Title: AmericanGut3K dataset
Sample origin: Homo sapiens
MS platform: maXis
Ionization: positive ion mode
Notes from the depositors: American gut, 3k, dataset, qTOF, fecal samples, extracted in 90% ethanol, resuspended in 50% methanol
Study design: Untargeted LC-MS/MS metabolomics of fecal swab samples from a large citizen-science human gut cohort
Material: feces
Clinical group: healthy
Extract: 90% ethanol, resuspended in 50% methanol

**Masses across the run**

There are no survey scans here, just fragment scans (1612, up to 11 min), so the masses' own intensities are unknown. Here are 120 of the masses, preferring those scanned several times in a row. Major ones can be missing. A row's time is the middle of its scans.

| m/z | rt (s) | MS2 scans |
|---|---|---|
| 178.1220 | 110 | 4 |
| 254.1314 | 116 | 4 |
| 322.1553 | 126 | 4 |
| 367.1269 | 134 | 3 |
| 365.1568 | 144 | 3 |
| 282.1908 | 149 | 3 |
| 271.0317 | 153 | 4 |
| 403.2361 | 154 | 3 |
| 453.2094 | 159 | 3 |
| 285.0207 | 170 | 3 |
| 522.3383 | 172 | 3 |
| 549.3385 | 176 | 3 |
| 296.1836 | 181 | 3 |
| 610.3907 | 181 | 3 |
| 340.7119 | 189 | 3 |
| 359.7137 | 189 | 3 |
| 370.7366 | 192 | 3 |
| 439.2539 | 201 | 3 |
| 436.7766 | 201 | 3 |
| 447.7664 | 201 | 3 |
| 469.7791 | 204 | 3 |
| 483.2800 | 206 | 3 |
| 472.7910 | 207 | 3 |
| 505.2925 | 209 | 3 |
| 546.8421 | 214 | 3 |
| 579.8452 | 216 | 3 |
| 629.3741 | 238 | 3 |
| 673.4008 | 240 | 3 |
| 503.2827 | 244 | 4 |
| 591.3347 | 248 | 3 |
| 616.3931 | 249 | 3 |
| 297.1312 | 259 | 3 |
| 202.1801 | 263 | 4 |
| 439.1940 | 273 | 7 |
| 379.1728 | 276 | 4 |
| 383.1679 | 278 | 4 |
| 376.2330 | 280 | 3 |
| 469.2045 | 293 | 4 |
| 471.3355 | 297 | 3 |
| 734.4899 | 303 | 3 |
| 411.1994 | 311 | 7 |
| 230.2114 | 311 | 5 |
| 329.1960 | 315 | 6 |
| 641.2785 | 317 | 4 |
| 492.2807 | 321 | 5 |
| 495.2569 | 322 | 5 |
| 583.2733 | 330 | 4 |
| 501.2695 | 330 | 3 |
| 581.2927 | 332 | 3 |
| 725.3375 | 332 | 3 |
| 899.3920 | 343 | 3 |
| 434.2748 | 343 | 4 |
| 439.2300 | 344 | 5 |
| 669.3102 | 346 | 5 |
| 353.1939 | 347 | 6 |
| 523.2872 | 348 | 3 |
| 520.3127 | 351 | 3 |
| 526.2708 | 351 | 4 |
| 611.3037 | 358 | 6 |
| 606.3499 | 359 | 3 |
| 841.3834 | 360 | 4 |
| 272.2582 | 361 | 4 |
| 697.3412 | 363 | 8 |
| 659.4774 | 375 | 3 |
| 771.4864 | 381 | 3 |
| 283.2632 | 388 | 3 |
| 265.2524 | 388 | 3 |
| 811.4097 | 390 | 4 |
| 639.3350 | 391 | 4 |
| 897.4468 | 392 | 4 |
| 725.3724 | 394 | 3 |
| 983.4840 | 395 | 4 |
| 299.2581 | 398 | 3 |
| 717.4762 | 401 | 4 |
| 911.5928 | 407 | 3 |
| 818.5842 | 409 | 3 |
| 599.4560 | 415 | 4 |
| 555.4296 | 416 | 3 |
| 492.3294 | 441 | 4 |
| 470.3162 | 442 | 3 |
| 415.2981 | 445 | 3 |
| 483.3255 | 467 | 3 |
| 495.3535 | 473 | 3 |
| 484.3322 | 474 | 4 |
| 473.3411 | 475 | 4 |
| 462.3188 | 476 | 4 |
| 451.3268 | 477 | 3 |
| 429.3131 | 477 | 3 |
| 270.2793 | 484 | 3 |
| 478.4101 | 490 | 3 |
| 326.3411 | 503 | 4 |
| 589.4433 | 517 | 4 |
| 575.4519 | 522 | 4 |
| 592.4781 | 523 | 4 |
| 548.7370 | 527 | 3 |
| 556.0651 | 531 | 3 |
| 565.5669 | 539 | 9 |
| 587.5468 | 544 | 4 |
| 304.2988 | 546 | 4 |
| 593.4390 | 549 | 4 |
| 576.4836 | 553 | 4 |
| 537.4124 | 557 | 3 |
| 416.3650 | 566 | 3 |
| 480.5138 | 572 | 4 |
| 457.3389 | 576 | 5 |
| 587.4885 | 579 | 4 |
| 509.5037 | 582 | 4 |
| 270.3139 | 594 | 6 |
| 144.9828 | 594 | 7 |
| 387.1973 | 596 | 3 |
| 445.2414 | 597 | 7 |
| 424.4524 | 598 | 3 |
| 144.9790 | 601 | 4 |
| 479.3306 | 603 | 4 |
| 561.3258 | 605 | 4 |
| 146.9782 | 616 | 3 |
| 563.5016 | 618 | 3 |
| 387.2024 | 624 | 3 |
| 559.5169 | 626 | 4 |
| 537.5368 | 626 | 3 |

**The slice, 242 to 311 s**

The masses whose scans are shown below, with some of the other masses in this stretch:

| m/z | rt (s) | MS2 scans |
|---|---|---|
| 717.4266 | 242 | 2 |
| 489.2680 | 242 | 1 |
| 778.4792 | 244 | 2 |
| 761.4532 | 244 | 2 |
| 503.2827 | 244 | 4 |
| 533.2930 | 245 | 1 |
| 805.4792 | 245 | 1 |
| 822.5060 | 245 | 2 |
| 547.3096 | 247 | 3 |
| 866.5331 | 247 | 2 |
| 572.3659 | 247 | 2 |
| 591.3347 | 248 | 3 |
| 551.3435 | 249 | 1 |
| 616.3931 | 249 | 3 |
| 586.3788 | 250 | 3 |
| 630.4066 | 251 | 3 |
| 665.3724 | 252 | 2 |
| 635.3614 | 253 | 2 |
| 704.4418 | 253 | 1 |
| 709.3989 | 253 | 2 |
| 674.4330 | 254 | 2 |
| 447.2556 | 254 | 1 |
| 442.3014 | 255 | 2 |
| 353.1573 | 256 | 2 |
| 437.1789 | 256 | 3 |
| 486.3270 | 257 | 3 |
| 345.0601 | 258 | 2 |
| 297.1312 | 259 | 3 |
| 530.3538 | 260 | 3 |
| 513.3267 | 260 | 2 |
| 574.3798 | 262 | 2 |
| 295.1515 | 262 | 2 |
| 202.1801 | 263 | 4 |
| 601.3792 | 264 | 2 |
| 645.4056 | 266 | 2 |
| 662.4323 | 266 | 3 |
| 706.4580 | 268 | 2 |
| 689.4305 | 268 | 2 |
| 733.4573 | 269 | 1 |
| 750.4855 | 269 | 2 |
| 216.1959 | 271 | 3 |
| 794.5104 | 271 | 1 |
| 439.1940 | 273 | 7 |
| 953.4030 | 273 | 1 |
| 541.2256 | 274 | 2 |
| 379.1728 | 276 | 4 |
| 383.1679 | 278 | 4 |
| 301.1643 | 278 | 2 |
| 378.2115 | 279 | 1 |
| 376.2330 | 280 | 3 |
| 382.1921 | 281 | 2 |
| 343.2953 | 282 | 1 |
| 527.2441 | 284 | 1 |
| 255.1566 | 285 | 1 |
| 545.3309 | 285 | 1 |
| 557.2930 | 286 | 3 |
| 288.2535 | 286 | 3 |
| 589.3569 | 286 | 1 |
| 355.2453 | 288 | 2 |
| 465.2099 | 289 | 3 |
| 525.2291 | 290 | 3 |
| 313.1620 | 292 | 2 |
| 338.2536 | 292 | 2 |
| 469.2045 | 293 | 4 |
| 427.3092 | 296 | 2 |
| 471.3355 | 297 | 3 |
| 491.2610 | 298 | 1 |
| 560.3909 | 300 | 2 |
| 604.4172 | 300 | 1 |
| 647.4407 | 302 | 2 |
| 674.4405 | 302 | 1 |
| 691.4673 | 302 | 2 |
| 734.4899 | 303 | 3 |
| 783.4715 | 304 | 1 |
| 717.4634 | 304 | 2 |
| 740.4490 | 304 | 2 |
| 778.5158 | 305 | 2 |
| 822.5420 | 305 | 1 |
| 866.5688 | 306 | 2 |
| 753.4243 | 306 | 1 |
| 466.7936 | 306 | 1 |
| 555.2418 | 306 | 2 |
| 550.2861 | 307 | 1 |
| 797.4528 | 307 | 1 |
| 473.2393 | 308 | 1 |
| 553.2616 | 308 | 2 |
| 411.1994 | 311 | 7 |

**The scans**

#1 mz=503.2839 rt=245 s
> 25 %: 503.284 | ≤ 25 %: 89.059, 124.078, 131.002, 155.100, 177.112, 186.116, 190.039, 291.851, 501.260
Tentative composition C23H44NaO10+. This ion alone may not settle the call.

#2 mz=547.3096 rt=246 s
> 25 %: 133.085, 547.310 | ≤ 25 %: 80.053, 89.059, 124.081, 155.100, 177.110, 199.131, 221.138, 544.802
Tentative composition C27H47O11+. A better scan would help confirm this.

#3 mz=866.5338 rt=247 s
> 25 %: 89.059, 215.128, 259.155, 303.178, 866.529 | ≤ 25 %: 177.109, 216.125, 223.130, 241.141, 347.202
Composition C39H80NO19+; not identified further. A better scan would help confirm this. (p = 0.91).
Assigned peaks: m/z 89.059 C4H9O2+ | m/z 215.128 C11H19O4+ | m/z 259.155 C16H21NO2+• | m/z 303.178 C15H27O6+ | m/z 347.202 C24H27O2+ | m/z 866.529 C39H80NO19+ (precursor)

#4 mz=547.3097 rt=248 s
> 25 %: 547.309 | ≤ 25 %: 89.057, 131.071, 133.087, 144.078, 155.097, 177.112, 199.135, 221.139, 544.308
Tentative composition C27H47O11+. A better scan would help confirm this.

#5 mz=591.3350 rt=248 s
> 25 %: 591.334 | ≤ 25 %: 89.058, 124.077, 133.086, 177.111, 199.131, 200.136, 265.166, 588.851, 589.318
Tentative composition C29H51O12+. A better scan would help confirm this.

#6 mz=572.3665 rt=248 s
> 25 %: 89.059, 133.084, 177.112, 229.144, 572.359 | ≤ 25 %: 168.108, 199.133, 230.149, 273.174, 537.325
Tentative composition C26H54NO12+. A better scan would help confirm this. (p = 0.77).
Assigned peaks: m/z 89.059 C4H9O2+ | m/z 199.133 C11H19O3+ | m/z 229.144 C15H19NO+• | m/z 537.325 C26H49O11+ loss of H2O + NH3 | m/z 572.359 C26H54NO12+ (precursor)

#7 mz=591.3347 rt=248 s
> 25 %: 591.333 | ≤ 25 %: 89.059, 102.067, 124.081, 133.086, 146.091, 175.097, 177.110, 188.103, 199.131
Tentative composition C29H51O12+. A better scan would help confirm this.

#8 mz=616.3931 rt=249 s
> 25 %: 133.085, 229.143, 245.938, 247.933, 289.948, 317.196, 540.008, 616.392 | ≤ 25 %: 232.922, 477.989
Tentative composition C28H58NO13+. A better scan would help confirm this. Much of the strong signal is not assigned to this ion.

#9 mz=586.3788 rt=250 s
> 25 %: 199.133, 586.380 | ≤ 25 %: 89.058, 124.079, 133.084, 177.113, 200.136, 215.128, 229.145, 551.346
Likely formula C27H52O12 ([M+NH4]+, ion C27H56NO12+). A better scan would help confirm this. (p = 0.74).
Assigned peaks: m/z 199.133 C11H19O3+ | m/z 215.128 C11H19O4+ | m/z 586.380 C27H56NO12+ (precursor)

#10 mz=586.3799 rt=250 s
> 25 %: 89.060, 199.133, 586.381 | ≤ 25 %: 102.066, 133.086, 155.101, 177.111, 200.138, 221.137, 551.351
Likely formula C27H52O12 ([M+NH4]+, ion C27H56NO12+). A better scan would help confirm this. (p = 0.75).
Assigned peaks: m/z 89.060 C4H9O2+ | m/z 199.133 C11H19O3+ | m/z 221.137 C10H21O5+ | m/z 586.381 C27H56NO12+ (precursor)

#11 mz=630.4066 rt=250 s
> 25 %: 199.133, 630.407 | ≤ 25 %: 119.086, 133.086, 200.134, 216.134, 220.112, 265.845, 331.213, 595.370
Likely formula C29H56O13 ([M+NH4]+, ion C29H60NO13+). A better scan would help confirm this. (p = 0.78).
Assigned peaks: m/z 199.133 C11H19O3+ | m/z 220.112 C16H14N+ | m/z 595.370 C29H55O12+ loss of H2O + NH3 | m/z 630.407 C29H60NO13+ (precursor)

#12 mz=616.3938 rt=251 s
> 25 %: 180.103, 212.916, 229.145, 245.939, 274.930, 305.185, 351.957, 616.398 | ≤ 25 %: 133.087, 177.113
Tentative composition C28H58NO13+. A better scan would help confirm this. Much of the strong signal is not assigned to this ion.

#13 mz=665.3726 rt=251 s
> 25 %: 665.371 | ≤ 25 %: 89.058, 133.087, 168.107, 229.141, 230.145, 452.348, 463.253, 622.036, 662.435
Tentative composition C32H57O14+. A better scan would help confirm this.

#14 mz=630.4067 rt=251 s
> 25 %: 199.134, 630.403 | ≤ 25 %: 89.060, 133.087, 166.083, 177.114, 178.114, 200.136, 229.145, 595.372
Tentative composition C29H60NO13+. A better scan would help confirm this. (p = 0.86).
Assigned peaks: m/z 89.060 C4H9O2+ | m/z 199.134 C14H17N+• | m/z 630.403 C29H60NO13+ (precursor)

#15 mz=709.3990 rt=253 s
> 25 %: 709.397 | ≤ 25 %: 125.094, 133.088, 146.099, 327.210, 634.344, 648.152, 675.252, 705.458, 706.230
Tentative composition C32H62NaO15+. This ion alone may not settle the call.

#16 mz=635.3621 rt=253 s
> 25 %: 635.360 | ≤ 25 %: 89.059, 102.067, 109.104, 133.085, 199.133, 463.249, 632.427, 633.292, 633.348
Appears at about the same time as scan 11, and together they fit one molecule, C29H56O13, as [M+NH4]+ there and [M+Na]+ here. The ion is then C29H56NaO13+.

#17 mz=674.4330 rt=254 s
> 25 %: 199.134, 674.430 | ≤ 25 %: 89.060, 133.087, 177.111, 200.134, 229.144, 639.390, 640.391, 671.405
Tentative composition C31H64NO14+. A better scan would help confirm this. (p = 0.78).
Assigned peaks: m/z 89.060 C4H9O2+ | m/z 199.134 C11H19O3+ | m/z 229.144 C12H21O4+ | m/z 639.390 C31H59O13+ loss of H2O + NH3 | m/z 640.391 C30H58NO13+ | m/z 674.430 C31H64NO14+ (precursor)

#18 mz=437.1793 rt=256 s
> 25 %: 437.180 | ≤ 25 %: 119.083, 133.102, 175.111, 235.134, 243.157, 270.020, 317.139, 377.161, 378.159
Composition C20H30NaO9+; not identified further. A better scan would help confirm this. (p = 0.92).
Assigned peaks: m/z 175.111 C12H15O+ | m/z 235.134 C14H19O3+ | m/z 317.139 C18H21O5+ | m/z 377.161 C20H25O7+ | m/z 437.180 C20H30NaO9+ (precursor)

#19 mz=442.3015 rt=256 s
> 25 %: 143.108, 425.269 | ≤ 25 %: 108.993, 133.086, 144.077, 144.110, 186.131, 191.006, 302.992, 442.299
Tentative composition C20H44NO9+. This ion alone may not settle the call.

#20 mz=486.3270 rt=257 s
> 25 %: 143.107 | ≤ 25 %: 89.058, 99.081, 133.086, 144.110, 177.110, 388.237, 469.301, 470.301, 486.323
Tentative composition C22H48NO10+. This ion alone may not settle the call. (p = 0.88).
Assigned peaks: m/z 143.107 C8H15O2+ | m/z 469.301 C22H45O10+ loss of NH3 | m/z 486.323 C22H48NO10+ (precursor)

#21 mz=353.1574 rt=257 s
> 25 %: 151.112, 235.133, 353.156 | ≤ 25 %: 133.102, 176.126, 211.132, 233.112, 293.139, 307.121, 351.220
Tentative composition C16H26NaO7+. A better scan would help confirm this. (p = 0.85).
Ranked candidates for C16H26O7 [M+Na]+: 0.17 Picrocrocin, CC1=C(C=O)C(C)(C)CC(OC2OC(CO)C(O)C(O)C2O)C1 | 0.83 other
Assigned peaks: m/z 151.112 C10H15O+ | m/z 211.132 C12H19O3+ loss of C4H7NaO4 | m/z 235.133 C14H19O3+ | m/z 293.139 C16H21O5+ | m/z 353.156 C16H26NaO7+ (precursor)

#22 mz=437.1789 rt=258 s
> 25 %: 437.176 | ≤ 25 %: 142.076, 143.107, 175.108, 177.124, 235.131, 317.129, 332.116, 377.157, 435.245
Tentative composition C20H30NaO9+. (p = 0.58).
Assigned peaks: m/z 143.107 C8H15O2+ | m/z 175.108 C10H16NaO+ | m/z 377.157 C18H26NaO7+ loss of C2H4O2 | m/z 437.176 C20H30NaO9+ (precursor)

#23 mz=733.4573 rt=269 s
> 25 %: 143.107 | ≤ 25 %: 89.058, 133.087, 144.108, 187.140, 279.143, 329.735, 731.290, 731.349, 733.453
Low-mass fragments fit 143.107 C8H15O2+, 89.058 C4H9O2+.

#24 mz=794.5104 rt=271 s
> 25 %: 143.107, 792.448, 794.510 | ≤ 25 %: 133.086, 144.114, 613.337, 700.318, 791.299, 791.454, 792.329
Low-mass fragments fit 143.107 C8H15O2+.

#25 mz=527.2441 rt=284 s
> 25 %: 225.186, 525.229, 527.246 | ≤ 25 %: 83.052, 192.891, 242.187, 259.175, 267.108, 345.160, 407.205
Unassigned.

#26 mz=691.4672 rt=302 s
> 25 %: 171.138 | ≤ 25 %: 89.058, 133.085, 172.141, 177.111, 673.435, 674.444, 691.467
Tentatively CCCCCCCC(=O)OCCOCCOCCOCCOCCOCCOCCOCCOCCOCCOCCOCCO (C32H64O14, [M+NH4]+). (p = 0.64) Class: Fatty Acyls. The selected precursor is its M+1 isotope peak.

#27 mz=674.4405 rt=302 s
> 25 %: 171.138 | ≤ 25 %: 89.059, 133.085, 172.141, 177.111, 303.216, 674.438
Ranked ion formulas (unconfirmed): C35H65NO9P+ 0.17. Low-mass fragments fit 89.059 C4H9O2+.

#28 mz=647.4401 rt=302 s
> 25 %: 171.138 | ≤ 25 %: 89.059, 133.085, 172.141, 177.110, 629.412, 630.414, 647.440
Ranked ion formulas (unconfirmed): C35H59N4O7+ 0.18. Low-mass fragments fit 89.059 C4H9O2+.

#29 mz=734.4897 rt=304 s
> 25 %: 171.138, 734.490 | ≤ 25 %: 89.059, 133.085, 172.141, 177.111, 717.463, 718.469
Likely CCCCCCCC(=O)OCCOCCOCCOCCOCCOCCOCCOCCOCCOCCOCCOCCOCCO (C34H68O15, [M+NH4]+). (p = 0.74).
Ranked candidates for C34H68O15 [M+NH4]+: 0.74 CCCCCCCC(=O)OCCOCCOCCOCCOCCOCCOCCOCCOCCOCCOCCOCCOCCO | 0.04 CCCCC(CC)C(=O)OCCOCCOCCOCCOCCOCCOCCOCCOCCOCCOCCOCCOCCO | 0.22 other
Assigned peaks: m/z 89.059 C4H9O2+ (piece *CCOCCO) | m/z 171.138 C10H19O2+ (piece *CCOC(=O)CCCCCCC) | m/z 717.463 C34H69O15+ loss of NH3 | m/z 734.490 C34H72NO15+ (precursor)

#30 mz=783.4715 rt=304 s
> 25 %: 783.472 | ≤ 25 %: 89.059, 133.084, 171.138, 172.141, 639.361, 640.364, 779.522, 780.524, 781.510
Tentatively CCCCCCCC(=O)OCCOCCOCCOCCOCCOCCOCCOCCOCCOCCOCCOCCOCCOCCO (C36H72O16, [M+Na]+).

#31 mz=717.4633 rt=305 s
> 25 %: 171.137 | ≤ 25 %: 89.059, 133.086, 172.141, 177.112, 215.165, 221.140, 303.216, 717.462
Elutes with scan 29, and together they fit one molecule, C34H68O15, as [M+NH4]+ there and [M+H]+ here. Likely CCCCCCCC(=O)OCCOCCOCCOCCOCCOCCOCCOCCOCCOCCOCCOCCOCCO (C34H68O15, [M+H]+). (p = 0.75).
Ranked candidates for C34H68O15 [M+H]+: 0.75 CCCCCCCC(=O)OCCOCCOCCOCCOCCOCCOCCOCCOCCOCCOCCOCCOCCO | 0.25 other
Assigned peaks: m/z 89.059 C4H9O2+ (piece *CCOCCO) | m/z 171.137 C10H19O2+ (piece *CCOC(=O)CCCCCCC) | m/z 303.216 C16H31O5+ (piece *CCOCCOCCOCCOC(=O)CCCCCCC) | m/z 717.462 C34H69O15+ (precursor)

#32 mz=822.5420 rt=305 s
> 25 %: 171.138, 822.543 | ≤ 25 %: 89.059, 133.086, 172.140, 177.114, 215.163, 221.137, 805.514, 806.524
Likely CCCCCCCC(=O)OCCOCCOCCOCCOCCOCCOCCOCCOCCOCCOCCOCCOCCOCCOCCO (C38H76O17, [M+NH4]+). (p = 0.73).
Ranked candidates for C38H76O17 [M+NH4]+: 0.73 CCCCCCCC(=O)OCCOCCOCCOCCOCCOCCOCCOCCOCCOCCOCCOCCOCCOCCOCCO | 0.04 CCCCC(CC)C(=O)OCCOCCOCCOCCOCCOCCOCCOCCOCCOCCOCCOCCOCCOCCOCCO | 0.23 other
Assigned peaks: m/z 89.059 C4H9O2+ (piece *CCOCCO) | m/z 171.138 C10H19O2+ (piece *CCOC(=O)CCCCCCC) | m/z 805.514 C38H77O17+ loss of NH3 | m/z 822.543 C38H80NO17+ (precursor)

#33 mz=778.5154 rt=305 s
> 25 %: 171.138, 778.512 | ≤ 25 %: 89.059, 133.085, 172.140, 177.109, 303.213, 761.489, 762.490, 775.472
Appears at about the same time as scan 30, and the two masses fit one molecule, C36H72O16, as [M+Na]+ there and [M+NH4]+ here. Likely CCCCCCCC(=O)OCCOCCOCCOCCOCCOCCOCCOCCOCCOCCOCCOCCOCCOCCO (C36H72O16, [M+NH4]+). (p = 0.71).
Ranked candidates for C36H72O16 [M+NH4]+: 0.71 CCCCCCCC(=O)OCCOCCOCCOCCOCCOCCOCCOCCOCCOCCOCCOCCOCCOCCO | 0.04 CCCCC(CC)C(=O)OCCOCCOCCOCCOCCOCCOCCOCCOCCOCCOCCOCCOCCOCCO | 0.25 other
Assigned peaks: m/z 89.059 C4H9O2+ (piece *CCOCCO) | m/z 171.138 C10H19O2+ (piece *CCOC(=O)CCCCCCC) | m/z 778.512 C36H76NO16+ (precursor)

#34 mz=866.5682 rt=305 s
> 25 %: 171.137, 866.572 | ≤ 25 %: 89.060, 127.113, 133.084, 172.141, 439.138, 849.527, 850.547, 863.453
Tentatively CCCCCCCC(=O)OCCOCCOCCOCCOCCOCCOCCOCCOCCOCCOCCOCCOCCOCCOCCOCCO (C40H80O18, [M+NH4]+). (p = 0.70). Class: Fatty Acyls.
Ranked candidates for C40H80O18 [M+NH4]+: 0.70 CCCCCCCC(=O)OCCOCCOCCOCCOCCOCCOCCOCCOCCOCCOCCOCCOCCOCCOCCOCCO | 0.30 other
Assigned peaks: m/z 89.060 C4H9O2+ | m/z 171.137 C10H19O2+ | m/z 866.572 C40H84NO18+ (precursor)

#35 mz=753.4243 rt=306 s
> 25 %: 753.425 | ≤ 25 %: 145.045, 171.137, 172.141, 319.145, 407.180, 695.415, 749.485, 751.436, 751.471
Composition C34H66NaO16+; not identified further. This ion alone may not settle the call.

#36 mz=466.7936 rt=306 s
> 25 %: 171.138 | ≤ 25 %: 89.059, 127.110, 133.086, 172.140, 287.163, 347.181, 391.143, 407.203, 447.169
Low-mass fragments fit 171.138 C10H19O2+, 89.059 C4H9O2+.

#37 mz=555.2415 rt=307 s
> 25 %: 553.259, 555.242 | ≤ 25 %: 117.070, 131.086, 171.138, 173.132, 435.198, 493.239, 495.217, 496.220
Tentative composition C25H40NaO12+. This ion alone may not settle the call. (p = 0.71).
Assigned peaks: m/z 117.070 C9H9+ | m/z 131.086 C10H11+ | m/z 171.138 C10H19O2+ | m/z 173.132 C13H17+ | m/z 493.239 C24H38NaO9+ loss of CH2O3 | m/z 495.217 C23H36NaO10+ loss of C2H4O2 | m/z 555.242 C25H40NaO12+ (precursor)

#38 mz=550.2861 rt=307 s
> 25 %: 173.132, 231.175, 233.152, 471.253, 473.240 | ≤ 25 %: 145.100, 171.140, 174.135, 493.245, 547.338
Tentative composition C25H44NO12+. A better scan would help confirm this. (p = 0.83).
Assigned peaks: m/z 145.100 C11H13+ | m/z 173.132 C13H17+ | m/z 231.175 C16H23O+ | m/z 233.152 C15H21O2+ | m/z 473.240 C23H37O10+ loss of C2H7NO2

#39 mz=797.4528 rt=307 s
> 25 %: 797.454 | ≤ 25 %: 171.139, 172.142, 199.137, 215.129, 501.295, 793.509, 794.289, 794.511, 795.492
Tentative composition C36H70NaO17+. This ion alone may not settle the call.

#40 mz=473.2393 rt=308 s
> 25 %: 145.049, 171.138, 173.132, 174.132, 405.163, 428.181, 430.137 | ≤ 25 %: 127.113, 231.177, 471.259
Tentative composition C23H37O10+. A better scan would help confirm this.

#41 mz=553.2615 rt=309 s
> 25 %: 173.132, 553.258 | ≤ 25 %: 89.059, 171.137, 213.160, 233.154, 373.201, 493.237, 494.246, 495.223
Tentative composition C26H42NaO11+. (p = 0.82).
Assigned peaks: m/z 89.059 C4H9O2+ | m/z 171.137 C10H19O2+ | m/z 173.132 C13H17+ | m/z 233.154 C15H21O2+ | m/z 493.237 C24H38NaO9+ loss of C2H4O2 | m/z 494.246 C24H39NaO9+•

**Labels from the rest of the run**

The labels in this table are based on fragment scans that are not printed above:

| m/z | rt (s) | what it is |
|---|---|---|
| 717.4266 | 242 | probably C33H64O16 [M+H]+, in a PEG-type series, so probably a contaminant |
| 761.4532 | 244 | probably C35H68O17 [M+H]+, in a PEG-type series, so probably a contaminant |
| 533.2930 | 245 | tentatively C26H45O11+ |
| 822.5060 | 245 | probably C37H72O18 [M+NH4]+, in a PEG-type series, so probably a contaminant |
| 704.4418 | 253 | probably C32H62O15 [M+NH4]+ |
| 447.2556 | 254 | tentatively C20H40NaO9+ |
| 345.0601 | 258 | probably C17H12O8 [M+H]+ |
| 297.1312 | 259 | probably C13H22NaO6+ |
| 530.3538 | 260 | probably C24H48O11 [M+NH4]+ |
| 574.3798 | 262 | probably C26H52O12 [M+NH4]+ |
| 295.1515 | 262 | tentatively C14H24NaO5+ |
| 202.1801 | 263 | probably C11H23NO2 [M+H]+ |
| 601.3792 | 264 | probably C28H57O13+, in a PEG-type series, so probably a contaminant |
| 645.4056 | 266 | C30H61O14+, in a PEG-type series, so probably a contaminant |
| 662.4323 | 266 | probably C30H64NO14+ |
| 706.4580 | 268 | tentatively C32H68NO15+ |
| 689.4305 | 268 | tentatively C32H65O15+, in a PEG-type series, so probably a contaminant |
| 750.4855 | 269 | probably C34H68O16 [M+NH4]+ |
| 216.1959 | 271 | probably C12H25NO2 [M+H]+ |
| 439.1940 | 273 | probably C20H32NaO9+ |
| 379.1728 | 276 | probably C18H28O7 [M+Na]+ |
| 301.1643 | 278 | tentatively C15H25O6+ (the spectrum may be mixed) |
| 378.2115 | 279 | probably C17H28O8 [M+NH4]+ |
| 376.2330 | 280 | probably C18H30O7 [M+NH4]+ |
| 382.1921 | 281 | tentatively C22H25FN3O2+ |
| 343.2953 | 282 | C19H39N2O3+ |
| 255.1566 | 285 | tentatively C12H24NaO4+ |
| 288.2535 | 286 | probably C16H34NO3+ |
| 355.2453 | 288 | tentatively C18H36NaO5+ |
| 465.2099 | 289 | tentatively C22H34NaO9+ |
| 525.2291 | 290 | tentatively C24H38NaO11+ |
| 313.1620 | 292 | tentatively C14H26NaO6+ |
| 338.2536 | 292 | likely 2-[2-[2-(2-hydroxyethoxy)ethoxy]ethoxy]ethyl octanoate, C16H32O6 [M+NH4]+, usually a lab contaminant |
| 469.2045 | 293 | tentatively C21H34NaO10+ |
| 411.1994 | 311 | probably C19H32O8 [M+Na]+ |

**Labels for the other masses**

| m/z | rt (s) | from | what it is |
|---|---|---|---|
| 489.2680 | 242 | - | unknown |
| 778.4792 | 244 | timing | probably [M+NH4]+ of the molecule that gives 761.4532 (C35H68O17), in a PEG-type series, so probably a contaminant |
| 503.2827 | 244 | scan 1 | tentatively C23H44NaO10+, in a PEG-type series, so probably a contaminant |
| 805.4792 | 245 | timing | probably [M+H]+ of the molecule that gives 822.5060 (C37H72O18), in a PEG-type series, so probably a contaminant |
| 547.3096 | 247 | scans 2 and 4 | tentatively C27H47O11+, in a PEG-type series, so probably a contaminant |
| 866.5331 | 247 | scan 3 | probably C39H80NO19+, in a PEG-type series, so probably a contaminant |
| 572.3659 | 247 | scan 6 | tentatively C26H54NO12+ |
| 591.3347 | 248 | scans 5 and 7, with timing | tentatively C29H51O12+, though it may just be [M+Na]+ of the molecule that gives 586.3788 (C27H52O12) |
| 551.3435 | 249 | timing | probably [M+H-H2O]+ of the molecule that gives 586.3788 (C27H52O12), in a PEG-type series, so probably a contaminant |
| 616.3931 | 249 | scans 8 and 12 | tentatively C28H58NO13+ (the spectrum may be mixed) |
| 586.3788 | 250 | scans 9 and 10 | probably C27H52O12 [M+NH4]+, in a PEG-type series, so probably a contaminant |
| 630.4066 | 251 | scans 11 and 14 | probably C29H56O13 [M+NH4]+, in a PEG-type series, so probably a contaminant |
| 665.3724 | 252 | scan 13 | tentatively C32H57O14+ |
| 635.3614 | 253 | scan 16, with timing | probably [M+Na]+ of the molecule that gives 630.4066 (C29H56O13), in a PEG-type series, so probably a contaminant |
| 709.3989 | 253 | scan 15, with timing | probably [M+Na]+ of the molecule that gives 704.4418 (C32H62O15) |
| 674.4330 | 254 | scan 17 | tentatively C31H64NO14+, in a PEG-type series, so probably a contaminant |
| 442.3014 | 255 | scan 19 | tentatively C20H44NO9+ |
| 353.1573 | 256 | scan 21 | tentatively C16H26NaO7+ |
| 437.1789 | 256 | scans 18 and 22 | probably C20H30NaO9+ |
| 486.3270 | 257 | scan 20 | tentatively C22H48NO10+ |
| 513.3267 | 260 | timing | probably [M+H]+ of the molecule that gives 530.3538 (C24H48O11) |
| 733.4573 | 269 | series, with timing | probably [M+H]+ of the molecule that gives 750.4855 (C34H68O16) |
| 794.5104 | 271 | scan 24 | unknown |
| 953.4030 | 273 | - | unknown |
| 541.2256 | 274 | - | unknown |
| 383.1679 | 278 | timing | probably [M+Na]+ of the molecule that gives 378.2115 (C17H28O8) |
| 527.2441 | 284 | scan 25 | unknown |
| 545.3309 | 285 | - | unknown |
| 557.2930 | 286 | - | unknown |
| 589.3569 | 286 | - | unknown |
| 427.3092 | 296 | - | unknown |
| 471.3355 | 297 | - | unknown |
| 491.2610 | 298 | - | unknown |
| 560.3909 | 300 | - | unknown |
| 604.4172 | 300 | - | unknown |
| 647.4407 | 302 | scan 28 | unknown |
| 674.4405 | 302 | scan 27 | unknown |
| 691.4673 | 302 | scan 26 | perhaps an isotope peak of C32H68NO14+ |
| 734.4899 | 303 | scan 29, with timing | probably [M+NH4]+ of the molecule that gives 717.4634 (C34H68O15), usually a lab contaminant |
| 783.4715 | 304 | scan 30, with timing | probably [M+Na]+ of the molecule that gives 778.5158 (C36H72O16), usually a lab contaminant |
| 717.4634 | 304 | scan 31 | likely CCCCCCCC(=O)OCCOCCOCCOCCOCCOCCOCCOCCOCCOCCOCCOCCOCCO, C34H68O15 [M+H]+, usually a lab contaminant |
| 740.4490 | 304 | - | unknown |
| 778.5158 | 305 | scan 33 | likely CCCCCCCC(=O)OCCOCCOCCOCCOCCOCCOCCOCCOCCOCCOCCOCCOCCOCCO, C36H72O16 [M+NH4]+, usually a lab contaminant |
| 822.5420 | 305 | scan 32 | likely CCCCCCCC(=O)OCCOCCOCCOCCOCCOCCOCCOCCOCCOCCOCCOCCOCCOCCOCCO, C38H76O17 [M+NH4]+, usually a lab contaminant |
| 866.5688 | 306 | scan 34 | tentatively CCCCCCCC(=O)OCCOCCOCCOCCOCCOCCOCCOCCOCCOCCOCCOCCOCCOCCOCCOCCO, C40H80O18 [M+NH4]+, usually a lab contaminant |
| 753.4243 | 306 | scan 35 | probably C34H66NaO16+ |
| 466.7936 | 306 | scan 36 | unknown |
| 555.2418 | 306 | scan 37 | tentatively C25H40NaO12+ |
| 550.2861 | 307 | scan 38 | tentatively C25H44NO12+ |
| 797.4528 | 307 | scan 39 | tentatively C36H70NaO17+ |
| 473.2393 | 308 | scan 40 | tentatively C23H37O10+ |
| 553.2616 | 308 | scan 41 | tentatively C26H42NaO11+ |

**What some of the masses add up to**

- At 244 s, 2 masses probably come from one molecule, C35H68O17, in a PEG-type series, so probably a contaminant: 761.4532 [M+H]+ and 778.4792 [M+NH4]+.
- At 245 s, 2 masses probably come from one molecule, C37H72O18, in a PEG-type series, so probably a contaminant: 822.5060 [M+NH4]+ and 805.4792 [M+H]+.
- At 250 s, 2 masses probably come from one molecule, C27H52O12, in a PEG-type series, so probably a contaminant: 586.3788 [M+NH4]+ and 551.3435 [M+H-H2O]+.
- At 251 s, 2 masses probably come from one molecule, C29H56O13, in a PEG-type series, so probably a contaminant: 630.4066 [M+NH4]+ and 635.3614 [M+Na]+.
- At 253 s, 2 masses probably come from one molecule, C32H62O15: 704.4418 [M+NH4]+ and 709.3989 [M+Na]+.
- At 260 s, 2 masses probably come from one molecule, C24H48O11: 530.3538 [M+NH4]+ and 513.3267 [M+H]+.
- At 269 s, 2 masses probably come from one molecule, C34H68O16: 750.4855 [M+NH4]+ and 733.4573 [M+H]+.
- At 279 s, 2 masses probably come from one molecule, C17H28O8: 378.2115 [M+NH4]+ and 383.1679 [M+Na]+.
- At 304 s, 2 masses probably come from one molecule, likely CCCCCCCC(=O)OCCOCCOCCOCCOCCOCCOCCOCCOCCOCCOCCOCCOCCO (C34H68O15), usually a lab contaminant: 717.4634 [M+H]+ and 734.4899 [M+NH4]+.
- At 305 s, 2 masses probably come from one molecule, likely CCCCCCCC(=O)OCCOCCOCCOCCOCCOCCOCCOCCOCCOCCOCCOCCOCCOCCO (C36H72O16), usually a lab contaminant: 778.5158 [M+NH4]+ and 783.4715 [M+Na]+.